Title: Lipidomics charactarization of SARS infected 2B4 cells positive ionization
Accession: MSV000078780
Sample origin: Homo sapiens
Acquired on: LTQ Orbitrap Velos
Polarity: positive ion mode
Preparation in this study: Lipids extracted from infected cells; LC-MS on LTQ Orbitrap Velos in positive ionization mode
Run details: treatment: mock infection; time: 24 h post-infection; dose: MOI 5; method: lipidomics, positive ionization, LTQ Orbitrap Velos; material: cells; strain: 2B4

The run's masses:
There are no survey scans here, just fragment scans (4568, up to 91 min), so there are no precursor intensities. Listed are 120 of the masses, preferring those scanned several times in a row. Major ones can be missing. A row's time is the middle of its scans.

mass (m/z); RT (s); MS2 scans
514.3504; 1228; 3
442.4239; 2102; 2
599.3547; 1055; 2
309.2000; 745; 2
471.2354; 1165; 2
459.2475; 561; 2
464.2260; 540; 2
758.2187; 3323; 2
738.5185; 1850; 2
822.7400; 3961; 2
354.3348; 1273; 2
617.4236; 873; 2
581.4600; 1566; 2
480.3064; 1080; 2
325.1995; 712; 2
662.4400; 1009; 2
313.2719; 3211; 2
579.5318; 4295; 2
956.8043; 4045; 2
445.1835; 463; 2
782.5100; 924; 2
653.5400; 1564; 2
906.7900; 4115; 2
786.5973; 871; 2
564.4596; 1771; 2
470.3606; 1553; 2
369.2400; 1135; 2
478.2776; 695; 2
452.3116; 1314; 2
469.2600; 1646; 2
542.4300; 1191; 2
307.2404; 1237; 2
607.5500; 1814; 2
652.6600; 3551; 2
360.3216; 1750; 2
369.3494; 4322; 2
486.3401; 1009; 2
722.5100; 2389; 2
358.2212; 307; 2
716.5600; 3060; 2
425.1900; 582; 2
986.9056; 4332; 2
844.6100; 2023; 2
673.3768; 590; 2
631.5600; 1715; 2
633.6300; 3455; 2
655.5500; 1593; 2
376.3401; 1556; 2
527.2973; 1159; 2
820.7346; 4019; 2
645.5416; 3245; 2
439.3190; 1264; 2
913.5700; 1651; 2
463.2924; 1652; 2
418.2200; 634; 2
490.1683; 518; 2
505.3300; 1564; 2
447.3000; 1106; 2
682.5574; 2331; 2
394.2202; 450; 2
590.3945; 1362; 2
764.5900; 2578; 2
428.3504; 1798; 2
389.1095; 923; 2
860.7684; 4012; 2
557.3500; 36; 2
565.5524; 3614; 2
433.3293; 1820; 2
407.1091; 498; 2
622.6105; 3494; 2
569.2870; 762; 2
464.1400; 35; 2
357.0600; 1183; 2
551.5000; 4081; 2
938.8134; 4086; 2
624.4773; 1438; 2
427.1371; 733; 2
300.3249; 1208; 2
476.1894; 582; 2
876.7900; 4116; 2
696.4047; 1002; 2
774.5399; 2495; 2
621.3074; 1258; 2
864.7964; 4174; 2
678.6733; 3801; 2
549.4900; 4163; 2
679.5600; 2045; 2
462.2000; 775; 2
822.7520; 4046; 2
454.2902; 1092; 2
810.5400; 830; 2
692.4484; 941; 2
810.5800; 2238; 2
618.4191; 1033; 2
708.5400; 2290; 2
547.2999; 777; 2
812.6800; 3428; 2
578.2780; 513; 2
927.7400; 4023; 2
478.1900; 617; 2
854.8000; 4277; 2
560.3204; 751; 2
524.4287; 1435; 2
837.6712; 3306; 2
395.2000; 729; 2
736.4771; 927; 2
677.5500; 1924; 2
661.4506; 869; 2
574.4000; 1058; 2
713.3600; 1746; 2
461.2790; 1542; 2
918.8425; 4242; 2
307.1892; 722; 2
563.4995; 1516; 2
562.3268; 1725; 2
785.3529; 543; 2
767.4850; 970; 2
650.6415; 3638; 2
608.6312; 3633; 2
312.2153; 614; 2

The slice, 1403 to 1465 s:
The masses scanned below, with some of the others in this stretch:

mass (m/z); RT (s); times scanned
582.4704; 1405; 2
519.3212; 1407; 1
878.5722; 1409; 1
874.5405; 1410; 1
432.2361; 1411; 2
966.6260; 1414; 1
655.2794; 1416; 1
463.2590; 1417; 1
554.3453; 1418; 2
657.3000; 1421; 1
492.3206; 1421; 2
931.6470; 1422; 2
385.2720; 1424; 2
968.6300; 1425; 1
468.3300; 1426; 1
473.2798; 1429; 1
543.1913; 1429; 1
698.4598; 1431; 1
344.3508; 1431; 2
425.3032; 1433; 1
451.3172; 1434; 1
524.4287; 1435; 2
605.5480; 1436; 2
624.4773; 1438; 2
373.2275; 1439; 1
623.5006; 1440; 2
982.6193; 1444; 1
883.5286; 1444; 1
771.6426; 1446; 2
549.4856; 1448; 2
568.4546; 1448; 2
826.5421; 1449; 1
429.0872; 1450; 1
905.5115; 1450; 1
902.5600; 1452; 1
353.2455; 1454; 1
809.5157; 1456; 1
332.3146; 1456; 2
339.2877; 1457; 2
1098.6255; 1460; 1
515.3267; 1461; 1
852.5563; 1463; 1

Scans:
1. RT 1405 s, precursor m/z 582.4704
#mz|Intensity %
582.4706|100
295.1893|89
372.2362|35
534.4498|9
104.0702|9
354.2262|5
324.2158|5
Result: Tentative composition C34H64NO6+. A better scan would help confirm this.
Peaks:
582.4706: C34H64NO6+ precursor
534.4498: C33H60NO4+ (CH4O2 lost)
372.2362: C19H34NO6+
354.2262: C19H32NO5+
324.2158: C18H30NO4+
295.1893: C17H27O4+
104.0702: C4H10NO2+

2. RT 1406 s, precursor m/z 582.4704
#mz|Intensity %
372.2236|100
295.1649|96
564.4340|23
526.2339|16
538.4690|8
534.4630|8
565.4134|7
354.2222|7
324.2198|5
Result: Tentative composition C34H64NO6+. A better scan would help confirm this. Some main peaks are unassigned, so the spectrum may be mixed.

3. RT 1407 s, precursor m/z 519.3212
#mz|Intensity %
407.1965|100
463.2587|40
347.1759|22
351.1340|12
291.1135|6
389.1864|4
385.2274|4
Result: Precursor loses C4H8 to 463.2587. Tentative formulas, best first: C30H48O5P+ 0.47.

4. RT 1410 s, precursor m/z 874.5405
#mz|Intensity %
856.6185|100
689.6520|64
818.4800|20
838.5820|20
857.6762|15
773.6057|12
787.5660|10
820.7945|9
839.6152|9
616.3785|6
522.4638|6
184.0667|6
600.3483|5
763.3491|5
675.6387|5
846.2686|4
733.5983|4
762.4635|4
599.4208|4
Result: Tentative composition C45H81NO13P+. Some main peaks are unassigned, so the spectrum may be mixed.

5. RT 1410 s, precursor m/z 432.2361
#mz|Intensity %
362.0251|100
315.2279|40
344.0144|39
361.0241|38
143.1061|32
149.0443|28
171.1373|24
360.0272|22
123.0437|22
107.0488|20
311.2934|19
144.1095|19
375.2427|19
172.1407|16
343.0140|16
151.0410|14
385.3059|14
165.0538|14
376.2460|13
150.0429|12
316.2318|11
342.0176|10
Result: Fragments with one fitting formula: 171.1373 C10H19O2+, 143.1061 C8H15O2+, 123.0437 C7H7O2+, 107.0488 C7H7O+.

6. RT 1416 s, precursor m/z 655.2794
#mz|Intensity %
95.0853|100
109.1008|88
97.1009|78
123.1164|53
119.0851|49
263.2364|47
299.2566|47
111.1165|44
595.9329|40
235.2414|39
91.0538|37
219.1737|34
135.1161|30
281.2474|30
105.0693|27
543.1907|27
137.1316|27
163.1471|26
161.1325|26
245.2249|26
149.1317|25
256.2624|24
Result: Tentative formulas, best first: C28H47O17+ 0.59. The first would be C28H46O17 as [M+H]+. Assuming C28H47O17+: peaks explained: 543.1907 C21H35O16+, 299.2566 C18H35O3+, 281.2474 C18H33O2+, 263.2364 C18H31O+, 245.2249 C18H29+, 235.2414 C17H31+, 219.1737 C15H23O+, 163.1471 C12H19+, 161.1325 C12H17+, 149.1317 C11H17+, 137.1316 C10H17+, 135.1161 C10H15+, 123.1164 C9H15+, 119.0851 C9H11+, 111.1165 C8H15+, 109.1008 C8H13+, 105.0693 C8H9+, 97.1009 C7H13+, 95.0853 C7H11+, 91.0538 C7H7+.

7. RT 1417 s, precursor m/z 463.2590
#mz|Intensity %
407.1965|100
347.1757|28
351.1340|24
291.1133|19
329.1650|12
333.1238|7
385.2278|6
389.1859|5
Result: Precursor loses C4H8 to 407.1965. Tentative formulas, best first: C26H40O5P+ 0.25.

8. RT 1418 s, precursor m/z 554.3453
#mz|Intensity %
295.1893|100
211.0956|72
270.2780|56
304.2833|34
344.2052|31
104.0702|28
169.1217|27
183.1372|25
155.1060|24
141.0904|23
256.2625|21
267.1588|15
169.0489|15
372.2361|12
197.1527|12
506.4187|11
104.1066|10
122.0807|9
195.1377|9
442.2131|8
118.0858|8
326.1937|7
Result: Tentative formulas, best first: C33H48NO6+ 0.72. Assuming C33H48NO6+: fragments: 372.2361 C19H34NO6+, 344.2052 C17H30NO6+, 326.1937 C17H28NO5+, 304.2833 C17H38NO3+, 295.1893 C17H27O4+, 270.2780 C17H36NO+, 267.1588 C15H23O4+, 256.2625 C16H34NO+, 211.0956 C11H15O4+, 197.1527 C12H21O2+, 195.1377 C12H19O2+, 183.1372 C11H19O2+, 169.1217 C10H17O2+, 169.0489 C8H9O4+, 155.1060 C9H15O2+, 141.0904 C8H13O2+, 122.0807 C4H12NO3+, 118.0858 C5H12NO2+, 104.1066 C5H14NO+, 104.0702 C4H10NO2+.

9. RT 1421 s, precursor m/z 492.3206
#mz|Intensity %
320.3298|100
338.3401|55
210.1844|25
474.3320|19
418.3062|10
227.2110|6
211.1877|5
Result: Tentative composition C28H47NO4P+. This ion alone may not settle the call.
Peaks:
338.3401: C22H44NO+ (C6H3O3P lost)
320.3298: C22H42N+ (C6H5O4P lost)
210.1844: C13H24NO+

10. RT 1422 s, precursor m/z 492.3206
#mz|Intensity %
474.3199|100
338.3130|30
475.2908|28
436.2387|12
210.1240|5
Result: Tentative composition C28H47NO4P+. This ion alone may not settle the call. Some main peaks are unassigned, so the spectrum may be mixed.

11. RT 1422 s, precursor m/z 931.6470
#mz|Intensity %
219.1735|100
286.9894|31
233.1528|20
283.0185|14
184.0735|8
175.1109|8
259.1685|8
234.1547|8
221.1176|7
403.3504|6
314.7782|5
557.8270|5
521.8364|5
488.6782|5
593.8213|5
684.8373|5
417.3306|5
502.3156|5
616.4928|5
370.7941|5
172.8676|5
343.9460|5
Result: Tentatively the lipid LPE O-18:1 (C23H48NO6P, [2M+H]+). This ion alone may not settle the call.
Peaks:
502.3156: C29H44NO6+
417.3306: C22H45N2O5+
403.3504: C22H47N2O4+
233.1528: C15H21O2+
219.1735: C15H23O+
184.0735: C5H15NO4P+
175.1109: C12H15O+

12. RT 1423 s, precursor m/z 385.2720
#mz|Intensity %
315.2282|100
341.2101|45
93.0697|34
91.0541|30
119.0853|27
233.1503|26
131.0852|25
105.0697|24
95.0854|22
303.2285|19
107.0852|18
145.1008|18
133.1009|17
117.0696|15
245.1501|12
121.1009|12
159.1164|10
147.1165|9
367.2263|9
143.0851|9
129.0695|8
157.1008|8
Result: Composition C25H37O3+; not identified further.
Peaks:
341.2101: C22H29O3+ (C3H8 lost)
159.1164: C12H15+
157.1008: C12H13+
147.1165: C11H15+
145.1008: C11H13+
143.0851: C11H11+
133.1009: C10H13+
131.0852: C10H11+
129.0695: C10H9+
121.1009: C9H13+
119.0853: C9H11+
117.0696: C9H9+
107.0852: C8H11+
105.0697: C8H9+
95.0854: C7H11+
93.0697: C7H9+
91.0541: C7H7+

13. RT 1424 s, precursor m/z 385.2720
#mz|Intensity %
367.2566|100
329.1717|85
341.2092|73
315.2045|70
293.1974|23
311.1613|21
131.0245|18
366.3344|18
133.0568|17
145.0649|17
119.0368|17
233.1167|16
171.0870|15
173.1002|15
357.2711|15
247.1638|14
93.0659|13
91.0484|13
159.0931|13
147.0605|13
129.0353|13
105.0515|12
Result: Tentative composition C25H37O3+. Some main peaks are unassigned, so the spectrum may be mixed.

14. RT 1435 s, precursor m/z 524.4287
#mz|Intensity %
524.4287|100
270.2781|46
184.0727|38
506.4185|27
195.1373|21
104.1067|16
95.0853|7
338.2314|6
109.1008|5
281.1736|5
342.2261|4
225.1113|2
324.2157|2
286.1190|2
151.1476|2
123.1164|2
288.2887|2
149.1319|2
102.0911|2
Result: Precursor loses H2O to 506.4185. Fragments with one fitting formula: 109.1008 C8H13+, 104.1067 C5H14NO+, 95.0853 C7H11+. Possible markers: 104.1067 (choline).

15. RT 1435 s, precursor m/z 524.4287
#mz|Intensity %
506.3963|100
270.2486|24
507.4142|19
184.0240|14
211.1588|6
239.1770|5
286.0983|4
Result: Tentative formulas, best first: C31H58NO5+ 0.27.

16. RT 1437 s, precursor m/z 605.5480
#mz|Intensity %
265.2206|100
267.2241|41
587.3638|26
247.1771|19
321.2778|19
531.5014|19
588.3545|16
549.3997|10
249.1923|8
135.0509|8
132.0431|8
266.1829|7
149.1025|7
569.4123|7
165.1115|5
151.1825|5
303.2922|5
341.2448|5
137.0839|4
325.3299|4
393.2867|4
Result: Composition C39H73O4+; not identified further. A better scan would help confirm this.

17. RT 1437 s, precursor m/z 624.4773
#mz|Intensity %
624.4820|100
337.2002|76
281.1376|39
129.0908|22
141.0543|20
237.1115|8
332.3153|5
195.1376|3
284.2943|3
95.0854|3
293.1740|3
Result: Fragments with one fitting formula: 141.0543 C7H9O3+, 129.0908 C7H13O2+. Tentative formulas, best first: C34H67NNaO7+ 0.12.

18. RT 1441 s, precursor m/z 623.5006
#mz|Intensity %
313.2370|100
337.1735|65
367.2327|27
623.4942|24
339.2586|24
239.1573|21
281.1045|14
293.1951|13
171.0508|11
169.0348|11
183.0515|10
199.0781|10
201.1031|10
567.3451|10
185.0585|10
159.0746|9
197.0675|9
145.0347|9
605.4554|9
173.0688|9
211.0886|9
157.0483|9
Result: Composition C41H67O4+; not identified further. A better scan would help confirm this. Some main peaks are unassigned, so the spectrum may be mixed.

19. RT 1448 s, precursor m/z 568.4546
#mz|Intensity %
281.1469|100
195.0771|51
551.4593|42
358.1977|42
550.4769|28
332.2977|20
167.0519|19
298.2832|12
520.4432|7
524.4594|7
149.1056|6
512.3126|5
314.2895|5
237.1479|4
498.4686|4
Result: Tentative composition C33H62NO6+. A better scan would help confirm this. Some main peaks are unassigned, so the spectrum may be mixed.

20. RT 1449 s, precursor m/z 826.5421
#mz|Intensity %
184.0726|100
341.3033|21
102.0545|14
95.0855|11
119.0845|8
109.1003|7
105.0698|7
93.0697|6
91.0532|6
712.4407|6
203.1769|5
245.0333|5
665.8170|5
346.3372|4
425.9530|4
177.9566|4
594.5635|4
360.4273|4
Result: Tentative composition C41H81NO13P+. This ion alone may not settle the call.
Peaks:
341.3033: C21H41O3+
184.0726: C5H15NO4P+
119.0845: C9H11+
109.1003: C8H13+
105.0698: C8H9+
95.0855: C7H11+
93.0697: C7H9+
91.0532: C7H7+

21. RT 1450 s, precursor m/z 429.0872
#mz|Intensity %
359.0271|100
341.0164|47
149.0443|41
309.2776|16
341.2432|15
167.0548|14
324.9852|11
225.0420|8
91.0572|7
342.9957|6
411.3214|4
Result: Likely siloxane background ion.

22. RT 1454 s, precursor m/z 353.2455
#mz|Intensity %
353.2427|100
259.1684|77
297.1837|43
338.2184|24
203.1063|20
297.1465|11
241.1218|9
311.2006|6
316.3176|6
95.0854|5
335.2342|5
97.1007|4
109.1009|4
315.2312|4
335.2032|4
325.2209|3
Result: Precursor loses C4H8 to 297.1837. Fragments with one fitting formula: 109.1009 C8H13+, 97.1007 C7H13+, 95.0854 C7H11+.

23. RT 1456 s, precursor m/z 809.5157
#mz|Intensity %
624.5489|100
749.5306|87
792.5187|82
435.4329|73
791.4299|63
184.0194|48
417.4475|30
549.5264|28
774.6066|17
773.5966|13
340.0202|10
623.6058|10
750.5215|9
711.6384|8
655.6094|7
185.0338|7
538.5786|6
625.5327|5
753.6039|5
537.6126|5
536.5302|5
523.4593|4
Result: Tentative composition C41H78O13P+. A better scan would help confirm this.

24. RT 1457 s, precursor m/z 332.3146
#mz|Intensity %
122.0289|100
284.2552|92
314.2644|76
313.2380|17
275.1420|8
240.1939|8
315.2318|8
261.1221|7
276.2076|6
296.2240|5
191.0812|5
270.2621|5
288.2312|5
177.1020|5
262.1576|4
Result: Tentative composition C19H42NO3+. Some main peaks are unassigned, so the spectrum may be mixed.

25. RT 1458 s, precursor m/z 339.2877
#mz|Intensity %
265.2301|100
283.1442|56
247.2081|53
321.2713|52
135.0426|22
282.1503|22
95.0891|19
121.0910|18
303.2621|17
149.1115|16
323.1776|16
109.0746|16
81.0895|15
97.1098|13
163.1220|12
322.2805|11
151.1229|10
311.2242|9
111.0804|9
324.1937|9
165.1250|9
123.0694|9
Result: Composition C21H39O3+; not identified further. A better scan would help confirm this. Some main peaks are unassigned, so the spectrum may be mixed.

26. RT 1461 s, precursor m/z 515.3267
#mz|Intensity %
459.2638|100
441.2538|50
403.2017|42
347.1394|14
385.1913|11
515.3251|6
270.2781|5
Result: Tentative composition C31H48O4P+.
Peaks:
515.3251: C31H48O4P+ precursor
459.2638: C27H40O4P+ (C4H8 lost)
441.2538: C27H38O3P+ (C4H10O lost)
403.2017: C23H32O4P+ (C8H16 lost)
385.1913: C23H30O3P+ (C8H18O lost)
347.1394: C19H24O4P+ (C12H24 lost)

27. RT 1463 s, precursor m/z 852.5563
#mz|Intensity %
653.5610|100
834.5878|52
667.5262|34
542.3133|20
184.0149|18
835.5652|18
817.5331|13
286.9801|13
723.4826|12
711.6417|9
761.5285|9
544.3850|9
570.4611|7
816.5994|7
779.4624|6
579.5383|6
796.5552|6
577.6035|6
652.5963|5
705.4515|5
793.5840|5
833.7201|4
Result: Tentatively the lipid PI 34:2 (C43H79O13P, [M+NH4]+). A better scan would help confirm this.
Peaks:
761.5285: C41H78O10P+ (C2H5NO3 lost)
723.4826: C40H70NO8P+•
667.5262: C36H76O8P+ (C7H7NO5 lost)
653.5610: C40H78O4P+ (C3H5NO9 lost)
570.4611: C33H65NO4P+
184.0149: C7H7NO3P+

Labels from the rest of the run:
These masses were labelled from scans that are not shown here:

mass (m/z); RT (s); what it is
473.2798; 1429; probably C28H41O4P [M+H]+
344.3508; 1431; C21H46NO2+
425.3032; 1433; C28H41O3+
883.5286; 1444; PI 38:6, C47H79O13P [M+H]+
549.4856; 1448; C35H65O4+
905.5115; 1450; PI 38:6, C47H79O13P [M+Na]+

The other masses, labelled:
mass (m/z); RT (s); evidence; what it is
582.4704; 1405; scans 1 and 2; tentatively C34H64NO6+
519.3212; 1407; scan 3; unknown
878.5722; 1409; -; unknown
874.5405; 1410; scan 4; tentatively C45H81NO13P+ (the spectrum may be mixed)
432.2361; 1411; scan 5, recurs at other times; unknown (perhaps background, or a peak's tail)
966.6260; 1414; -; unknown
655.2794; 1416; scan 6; unknown
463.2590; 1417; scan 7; unknown
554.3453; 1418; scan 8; unknown
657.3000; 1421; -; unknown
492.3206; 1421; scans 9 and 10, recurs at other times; tentatively C28H47NO4P+ (perhaps background, or a peak's tail)
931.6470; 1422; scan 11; tentatively LPE O-18:1, C23H48NO6P [2M+H]+
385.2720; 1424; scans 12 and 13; C25H37O3+
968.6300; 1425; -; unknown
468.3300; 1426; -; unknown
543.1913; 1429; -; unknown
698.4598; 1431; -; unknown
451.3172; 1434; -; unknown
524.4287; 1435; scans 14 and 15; unknown
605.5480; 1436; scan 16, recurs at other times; probably C39H73O4+ (perhaps background, or a peak's tail)
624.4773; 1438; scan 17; unknown
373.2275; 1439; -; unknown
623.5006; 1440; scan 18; probably C41H67O4+ (the spectrum may be mixed)
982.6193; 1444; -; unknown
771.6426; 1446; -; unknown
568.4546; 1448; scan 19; tentatively C33H62NO6+ (the spectrum may be mixed)
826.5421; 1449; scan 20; tentatively C41H81NO13P+
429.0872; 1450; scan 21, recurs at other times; probably a siloxane background ion (perhaps background, or a peak's tail)
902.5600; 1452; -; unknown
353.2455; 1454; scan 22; unknown
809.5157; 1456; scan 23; tentatively C41H78O13P+
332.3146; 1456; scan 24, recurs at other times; tentatively C19H42NO3+ (the spectrum may be mixed) (perhaps background, or a peak's tail)
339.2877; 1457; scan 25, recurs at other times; probably C21H39O3+ (the spectrum may be mixed) (perhaps background, or a peak's tail)
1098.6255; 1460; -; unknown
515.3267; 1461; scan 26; tentatively C31H48O4P+
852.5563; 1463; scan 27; tentatively PI 34:2, C43H79O13P [M+NH4]+